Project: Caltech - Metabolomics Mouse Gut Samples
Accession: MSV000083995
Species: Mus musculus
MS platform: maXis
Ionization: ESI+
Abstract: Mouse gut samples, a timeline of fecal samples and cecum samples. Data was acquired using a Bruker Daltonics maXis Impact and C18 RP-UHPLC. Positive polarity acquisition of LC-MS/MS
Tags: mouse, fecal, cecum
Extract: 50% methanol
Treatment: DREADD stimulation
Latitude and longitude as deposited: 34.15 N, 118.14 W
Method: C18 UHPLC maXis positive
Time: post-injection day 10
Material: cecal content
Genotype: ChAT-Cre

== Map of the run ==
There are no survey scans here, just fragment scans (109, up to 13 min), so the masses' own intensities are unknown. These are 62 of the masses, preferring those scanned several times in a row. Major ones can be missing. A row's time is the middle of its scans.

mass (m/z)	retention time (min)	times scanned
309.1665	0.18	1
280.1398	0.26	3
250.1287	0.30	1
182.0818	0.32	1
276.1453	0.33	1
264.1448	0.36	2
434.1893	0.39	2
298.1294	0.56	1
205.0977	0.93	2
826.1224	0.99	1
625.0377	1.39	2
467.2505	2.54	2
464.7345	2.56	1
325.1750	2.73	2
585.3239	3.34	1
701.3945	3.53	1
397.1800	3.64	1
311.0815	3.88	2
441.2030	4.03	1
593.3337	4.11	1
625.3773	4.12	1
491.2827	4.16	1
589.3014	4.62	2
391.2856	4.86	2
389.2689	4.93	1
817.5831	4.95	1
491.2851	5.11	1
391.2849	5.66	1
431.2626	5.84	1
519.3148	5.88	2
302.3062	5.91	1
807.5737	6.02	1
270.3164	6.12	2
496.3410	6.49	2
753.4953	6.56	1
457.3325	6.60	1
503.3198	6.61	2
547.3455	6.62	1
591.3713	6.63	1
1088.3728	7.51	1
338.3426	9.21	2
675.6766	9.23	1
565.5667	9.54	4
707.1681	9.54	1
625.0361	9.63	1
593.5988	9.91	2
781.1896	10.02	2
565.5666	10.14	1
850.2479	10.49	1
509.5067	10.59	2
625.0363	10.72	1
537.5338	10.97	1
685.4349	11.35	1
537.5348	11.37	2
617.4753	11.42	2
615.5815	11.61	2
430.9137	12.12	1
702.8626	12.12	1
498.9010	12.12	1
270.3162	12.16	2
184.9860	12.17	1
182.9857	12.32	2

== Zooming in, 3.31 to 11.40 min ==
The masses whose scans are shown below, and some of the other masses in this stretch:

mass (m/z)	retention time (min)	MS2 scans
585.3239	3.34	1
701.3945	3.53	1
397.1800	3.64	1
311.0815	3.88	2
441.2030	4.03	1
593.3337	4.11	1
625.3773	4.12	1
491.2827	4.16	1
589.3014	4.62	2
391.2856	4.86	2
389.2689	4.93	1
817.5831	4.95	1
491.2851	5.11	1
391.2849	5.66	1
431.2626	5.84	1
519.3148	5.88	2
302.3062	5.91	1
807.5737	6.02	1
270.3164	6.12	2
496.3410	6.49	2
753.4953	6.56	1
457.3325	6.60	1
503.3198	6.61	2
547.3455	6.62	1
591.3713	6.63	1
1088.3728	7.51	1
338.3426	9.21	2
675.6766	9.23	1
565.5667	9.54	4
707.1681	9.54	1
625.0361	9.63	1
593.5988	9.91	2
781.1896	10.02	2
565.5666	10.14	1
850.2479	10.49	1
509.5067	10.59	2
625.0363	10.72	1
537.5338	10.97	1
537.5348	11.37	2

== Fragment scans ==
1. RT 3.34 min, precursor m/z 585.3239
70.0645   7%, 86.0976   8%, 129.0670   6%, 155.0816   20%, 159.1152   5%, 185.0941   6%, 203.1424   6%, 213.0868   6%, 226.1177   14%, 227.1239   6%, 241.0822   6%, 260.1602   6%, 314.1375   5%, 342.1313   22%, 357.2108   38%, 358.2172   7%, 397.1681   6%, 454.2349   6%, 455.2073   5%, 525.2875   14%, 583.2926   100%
Low-mass fragments fit 86.0976 C5H12N+, 70.0645 C4H8N+. No formula scored well. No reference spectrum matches.

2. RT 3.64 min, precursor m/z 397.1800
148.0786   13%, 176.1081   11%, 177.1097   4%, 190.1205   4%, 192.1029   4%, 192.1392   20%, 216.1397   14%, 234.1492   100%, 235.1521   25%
Tentative composition C19H29N2O5S+.
Peak formulas, by exact mass:
  m/z 148.0786 C6H14NOS+
  m/z 176.1081 C11H14NO+
  m/z 192.1029 C11H14NO2+
  m/z 192.1392 C12H18NO+
  m/z 216.1397 C14H18NO+ loss of C5H11NO4S
  m/z 234.1492 C14H20NO2+ loss of C5H9NO3S

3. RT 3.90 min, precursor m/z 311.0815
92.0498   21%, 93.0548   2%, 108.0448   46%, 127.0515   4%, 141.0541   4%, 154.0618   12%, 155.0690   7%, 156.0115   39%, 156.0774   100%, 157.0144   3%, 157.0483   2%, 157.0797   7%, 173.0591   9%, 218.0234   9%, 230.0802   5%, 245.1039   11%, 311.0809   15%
[M+H]+ of C12H14N4O4S, probably Sulfadimethoxine, COc1cc(NS(=O)(=O)c2ccc(N)cc2)nc(OC)n1. Class: Benzene and substituted derivatives.
Candidates for C12H14N4O4S [M+H]+, with the chance of each:
  Sulfadimethoxine, COc1cc(NS(=O)(=O)c2ccc(N)cc2)nc(OC)n1, p=0.79
  sulphamoprine, COc1cc(OC)nc(NS(=O)(=O)c2ccc(N)cc2)n1, p=0.09
  Sulfadoxine, COc1ncnc(NS(=O)(=O)c2ccc(N)cc2)c1OC, p=0.05
  other, p=0.07
Peak formulas, by exact mass:
  m/z 92.0498 C6H6N+ from *c1ccc(N)cc1
  m/z 108.0448 C6H6NO+
  m/z 127.0515 C5H7N2O2+ loss of C7H8N2O2S
  m/z 141.0541 C7H9O3+ loss of C5H6N4OS
  m/z 154.0618 C6H8N3O2+ from *Nc1cc(OC)nc(OC)n1
  m/z 156.0115 C6H6NO2S+ from *S(=O)(=O)c1ccc(N)cc1
  m/z 156.0774 C6H10N3O2+ from *Nc1cc(OC)nc(OC)n1
  m/z 218.0234 C6H8N3O4S+ from *S(=O)(=O)Nc1cc(OC)nc(OC)n1
  m/z 245.1039 C12H13N4O2+ loss of H2O2S
  m/z 311.0809 C12H15N4O4S+ (precursor)

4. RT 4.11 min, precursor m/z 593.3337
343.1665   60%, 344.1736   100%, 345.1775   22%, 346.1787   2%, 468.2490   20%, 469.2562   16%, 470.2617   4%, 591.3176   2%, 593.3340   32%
Likely formula C33H44N4O6 ([M+H]+, ion C33H45N4O6+). Class: Tetrapyrroles and derivatives.
Candidates for C33H44N4O6 [M+H]+, with the chance of each:
  CCC1=C(C)C(Cc2[nH]c(C=C3N=C(CC4NC(=O)C(C)C4CC)C(C)=C3CCC(=O)O)c(CCC(=O)O)c2C)NC1=O (in silico), p=0.16
  other, p=0.84
Peak formulas, by exact mass:
  m/z 343.1665 C19H23N2O4+
  m/z 344.1736 C19H24N2O4+•
  m/z 468.2490 C26H34N3O5+ loss of C7H11NO
  m/z 469.2562 C28H37O6+ loss of C5H8N4
  m/z 593.3340 C33H45N4O6+ (precursor)

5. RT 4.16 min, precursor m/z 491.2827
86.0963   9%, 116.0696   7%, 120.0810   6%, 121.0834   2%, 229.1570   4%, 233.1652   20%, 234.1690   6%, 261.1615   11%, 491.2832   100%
Tentative composition C27H40N4NaOS+. This scan alone may not settle the call.
Peak formulas, by exact mass:
  m/z 86.0963 C5H12N+
  m/z 120.0810 C8H10N+
  m/z 229.1570 C14H22NaO+
  m/z 233.1652 C14H21N2O+
  m/z 491.2832 C27H40N4NaOS+ (precursor)

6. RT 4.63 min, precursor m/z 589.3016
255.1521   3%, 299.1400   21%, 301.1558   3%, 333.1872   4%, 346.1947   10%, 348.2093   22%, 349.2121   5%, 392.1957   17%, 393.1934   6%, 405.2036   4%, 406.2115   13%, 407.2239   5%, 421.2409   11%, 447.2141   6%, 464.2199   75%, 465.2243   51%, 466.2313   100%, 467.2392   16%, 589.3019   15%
Likely formula C33H40N4O6 ([M+H]+, ion C33H41N4O6+). Class: Tetrapyrroles and derivatives.
Candidates for C33H40N4O6 [M+H]+, with the chance of each:
  CC=C1C(=CC2=NC(=Cc3[nH]c(CC4NC(=O)C(CC)=C4C)c(C)c3CCC(=O)O)C(CCC(=O)O)=C2C)NC(=O)C1C (in silico), p=0.13
  other, p=0.87
Peak formulas, by exact mass:
  m/z 299.1400 C17H19N2O3+
  m/z 346.1947 C24H26O2+•
  m/z 392.1957 C23H26N3O3+ loss of C10H15NO3
  m/z 393.1934 C22H25N4O3+ loss of C11H16O3
  m/z 406.2115 C24H28N3O3+ loss of C9H13NO3
  m/z 447.2141 C28H31O5+ loss of C5H10N4O
  m/z 465.2243 C28H33O6+ loss of C5H8N4
  m/z 466.2313 C26H32N3O5+ loss of C7H9NO
  m/z 467.2392 C26H33N3O5+•
  m/z 589.3019 C33H41N4O6+ (precursor)

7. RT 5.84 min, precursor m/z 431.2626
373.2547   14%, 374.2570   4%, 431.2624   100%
Tentative composition C20H40NaO8+.
Peak formulas, by exact mass:
  m/z 373.2547 C18H38NaO6+ loss of C2H2O2
  m/z 431.2624 C20H40NaO8+ (precursor)

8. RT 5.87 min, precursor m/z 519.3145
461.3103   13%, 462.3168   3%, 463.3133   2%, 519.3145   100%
[M+Na]+ of C24H48O10; best candidate, uncertain: CCCCCCCCOCCOCCOCCOCCOCCOCCOCCOCC(=O)O. Class: Carboxylic acids and derivatives.
Candidates for C24H48O10 [M+Na]+, with the chance of each:
  CCCCCCCCOCCOCCOCCOCCOCCOCCOCCOCC(=O)O, p=0.60
  other, p=0.40

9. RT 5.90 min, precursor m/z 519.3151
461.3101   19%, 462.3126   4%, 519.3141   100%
[M+Na]+ of C24H48O10; best candidate, uncertain: CCCCCCCCOCCOCCOCCOCCOCCOCCOCCOCC(=O)O. Class: Carboxylic acids and derivatives.
Candidates for C24H48O10 [M+Na]+, with the chance of each:
  CCCCCCCCOCCOCCOCCOCCOCCOCCOCCOCC(=O)O, p=0.60
  other, p=0.40

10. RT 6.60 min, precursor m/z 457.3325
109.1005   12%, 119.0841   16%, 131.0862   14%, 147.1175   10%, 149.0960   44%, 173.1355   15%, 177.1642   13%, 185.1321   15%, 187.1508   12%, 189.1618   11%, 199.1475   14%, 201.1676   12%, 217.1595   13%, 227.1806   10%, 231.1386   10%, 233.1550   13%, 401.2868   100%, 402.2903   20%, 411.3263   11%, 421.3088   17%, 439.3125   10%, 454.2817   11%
Tentative composition C29H45O4+.

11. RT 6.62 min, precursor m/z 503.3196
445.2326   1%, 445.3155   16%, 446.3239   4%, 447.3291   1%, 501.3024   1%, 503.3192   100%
Tentative composition C24H48NaO9+.
Candidates for C24H48O9 [M+Na]+, with the chance of each:
  CCCCCCCCCCOCCOCCOCCOCCOCCOCCOCC(=O)O, p=0.43
  other, p=0.57

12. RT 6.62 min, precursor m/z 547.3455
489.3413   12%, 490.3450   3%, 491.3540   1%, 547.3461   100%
Likely formula C26H52O10 ([M+Na]+, ion C26H52NaO10+).
Candidates for C26H52O10 [M+Na]+, with the chance of each:
  CCCCCCCCCCOCCOCCOCCOCCOCCOCCOCCOCC(=O)O, p=0.46
  other, p=0.54

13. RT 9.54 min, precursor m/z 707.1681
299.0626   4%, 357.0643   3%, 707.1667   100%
Likely siloxane background ion. This scan alone may not settle the call.

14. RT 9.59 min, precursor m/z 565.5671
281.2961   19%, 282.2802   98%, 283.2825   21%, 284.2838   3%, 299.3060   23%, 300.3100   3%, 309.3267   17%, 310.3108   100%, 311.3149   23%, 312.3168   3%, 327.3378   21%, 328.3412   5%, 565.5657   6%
[M+H]+ of C36H72N2O2; probably N-[2-(hexadecanoylamino)ethyl]octadecanamide, CCCCCCCCCCCCCCCCCC(=O)NCCNC(=O)CCCCCCCCCCCCCCC or a near isomer. Class: Fatty Acyls.
Peak formulas, by exact mass:
  m/z 281.2961 C18H37N2+
  m/z 282.2802 C18H36NO+
  m/z 299.3060 C18H39N2O+
  m/z 309.3267 C20H41N2+
  m/z 310.3108 C20H40NO+
  m/z 327.3378 C20H43N2O+
  m/z 565.5657 C36H73N2O2+ (precursor)

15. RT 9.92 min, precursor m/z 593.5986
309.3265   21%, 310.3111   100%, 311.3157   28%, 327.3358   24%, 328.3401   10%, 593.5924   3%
[M+H]+ of C38H76N2O2; probably CCCCCCCCCCCCCCCCCC(=O)NCCNC(=O)CCCCCCCCCCCCCCCCC or a near isomer. Class: Fatty Acyls.
Peak formulas, by exact mass:
  m/z 309.3265 C20H41N2+
  m/z 310.3111 C20H40NO+
  m/z 327.3358 C20H43N2O+
  m/z 593.5924 C38H77N2O2+ (precursor)

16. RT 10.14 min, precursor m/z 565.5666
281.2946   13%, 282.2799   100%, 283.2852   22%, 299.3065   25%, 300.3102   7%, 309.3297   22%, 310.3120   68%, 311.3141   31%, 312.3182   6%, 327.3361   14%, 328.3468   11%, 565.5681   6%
[M+H]+ of C36H72N2O2; probably N-[2-(hexadecanoylamino)ethyl]octadecanamide, CCCCCCCCCCCCCCCCCC(=O)NCCNC(=O)CCCCCCCCCCCCCCC or a near isomer. Class: Fatty Acyls.
Peak formulas, by exact mass:
  m/z 281.2946 C18H37N2+
  m/z 282.2799 C18H36NO+
  m/z 299.3065 C18H39N2O+
  m/z 310.3120 C20H40NO+
  m/z 327.3361 C20H43N2O+
  m/z 565.5681 C36H73N2O2+ (precursor)

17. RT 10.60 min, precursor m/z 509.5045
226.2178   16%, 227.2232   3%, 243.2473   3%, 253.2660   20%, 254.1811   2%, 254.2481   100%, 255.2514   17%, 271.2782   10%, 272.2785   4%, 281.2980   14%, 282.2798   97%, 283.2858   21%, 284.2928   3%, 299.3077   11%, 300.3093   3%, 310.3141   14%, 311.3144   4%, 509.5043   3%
Tentatively N-[2-(tetradecanoylamino)ethyl]hexadecanamide, CCCCCCCCCCCCCCCC(=O)NCCNC(=O)CCCCCCCCCCCCC or a related isomer (C32H64N2O2, [M+H]+). Class: Fatty Acyls.
Peak formulas, by exact mass:
  m/z 226.2178 C14H28NO+
  m/z 253.2660 C16H33N2+
  m/z 254.2481 C16H32NO+
  m/z 282.2798 C18H36NO+
  m/z 299.3077 C18H39N2O+
  m/z 509.5043 C32H65N2O2+ (precursor)

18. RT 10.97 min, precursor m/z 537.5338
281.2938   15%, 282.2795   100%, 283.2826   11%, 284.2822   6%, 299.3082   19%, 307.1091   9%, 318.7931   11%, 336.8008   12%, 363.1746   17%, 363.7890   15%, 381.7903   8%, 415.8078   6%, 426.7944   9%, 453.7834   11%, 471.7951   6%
Tentatively N-[2-(hexadecanoylamino)ethyl]hexadecanamide, CCCCCCCCCCCCCCCC(=O)NCCNC(=O)CCCCCCCCCCCCCCC or a related isomer (C34H68N2O2, [M+H]+). Class: Fatty Acyls.
Peak formulas, by exact mass:
  m/z 281.2938 C18H37N2+
  m/z 282.2795 C18H36NO+
  m/z 299.3082 C18H39N2O+

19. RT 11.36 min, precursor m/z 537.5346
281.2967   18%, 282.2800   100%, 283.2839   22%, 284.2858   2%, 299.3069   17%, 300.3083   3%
Tentatively N-[2-(hexadecanoylamino)ethyl]hexadecanamide, CCCCCCCCCCCCCCCC(=O)NCCNC(=O)CCCCCCCCCCCCCCC or a related isomer (C34H68N2O2, [M+H]+). Class: Fatty Acyls.
Peak formulas, by exact mass:
  m/z 281.2967 C18H37N2+
  m/z 282.2800 C18H36NO+
  m/z 299.3069 C18H39N2O+

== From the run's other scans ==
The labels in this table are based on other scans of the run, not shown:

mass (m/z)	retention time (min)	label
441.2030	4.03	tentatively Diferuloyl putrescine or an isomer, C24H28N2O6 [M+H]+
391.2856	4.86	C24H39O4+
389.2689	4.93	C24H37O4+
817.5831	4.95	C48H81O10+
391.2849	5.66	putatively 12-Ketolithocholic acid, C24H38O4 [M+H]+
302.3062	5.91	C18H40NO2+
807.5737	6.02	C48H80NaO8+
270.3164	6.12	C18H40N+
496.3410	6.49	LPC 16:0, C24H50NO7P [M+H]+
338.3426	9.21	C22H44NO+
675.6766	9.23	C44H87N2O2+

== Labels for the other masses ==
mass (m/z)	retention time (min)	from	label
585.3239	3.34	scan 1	unknown
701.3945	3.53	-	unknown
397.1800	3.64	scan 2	tentatively C19H29N2O5S+
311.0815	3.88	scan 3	likely Sulfadimethoxine, C12H14N4O4S [M+H]+, often an added standard
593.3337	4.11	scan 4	probably C33H44N4O6 [M+H]+
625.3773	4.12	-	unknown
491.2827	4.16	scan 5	tentatively C27H40N4NaOS+
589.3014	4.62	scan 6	probably C33H40N4O6 [M+H]+
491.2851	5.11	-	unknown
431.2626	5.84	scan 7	tentatively C20H40NaO8+
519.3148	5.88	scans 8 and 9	tentatively CCCCCCCCOCCOCCOCCOCCOCCOCCOCCOCC(=O)O, C24H48O10 [M+Na]+, usually a lab contaminant
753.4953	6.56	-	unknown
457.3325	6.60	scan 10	tentatively C29H45O4+
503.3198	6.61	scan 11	tentatively C24H48NaO9+
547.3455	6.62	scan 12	probably C26H52O10 [M+Na]+
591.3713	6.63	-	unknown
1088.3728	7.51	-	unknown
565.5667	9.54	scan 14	likely N-[2-(hexadecanoylamino)ethyl]octadecanamide or an isomer, C36H72N2O2 [M+H]+, usually a lab contaminant
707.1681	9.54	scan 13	probably a siloxane background ion
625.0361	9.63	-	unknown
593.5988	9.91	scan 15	likely CCCCCCCCCCCCCCCCCC(=O)NCCNC(=O)CCCCCCCCCCCCCCCCC or an isomer, C38H76N2O2 [M+H]+, usually a lab contaminant
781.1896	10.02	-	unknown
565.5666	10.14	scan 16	likely N-[2-(hexadecanoylamino)ethyl]octadecanamide or an isomer, C36H72N2O2 [M+H]+, usually a lab contaminant
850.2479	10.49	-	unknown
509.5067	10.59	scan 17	tentatively N-[2-(tetradecanoylamino)ethyl]hexadecanamide or an isomer, C32H64N2O2 [M+H]+, usually a lab contaminant
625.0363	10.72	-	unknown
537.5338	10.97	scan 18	tentatively N-[2-(hexadecanoylamino)ethyl]hexadecanamide or an isomer, C34H68N2O2 [M+H]+, usually a lab contaminant
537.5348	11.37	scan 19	tentatively N-[2-(hexadecanoylamino)ethyl]hexadecanamide or an isomer, C34H68N2O2 [M+H]+, usually a lab contaminant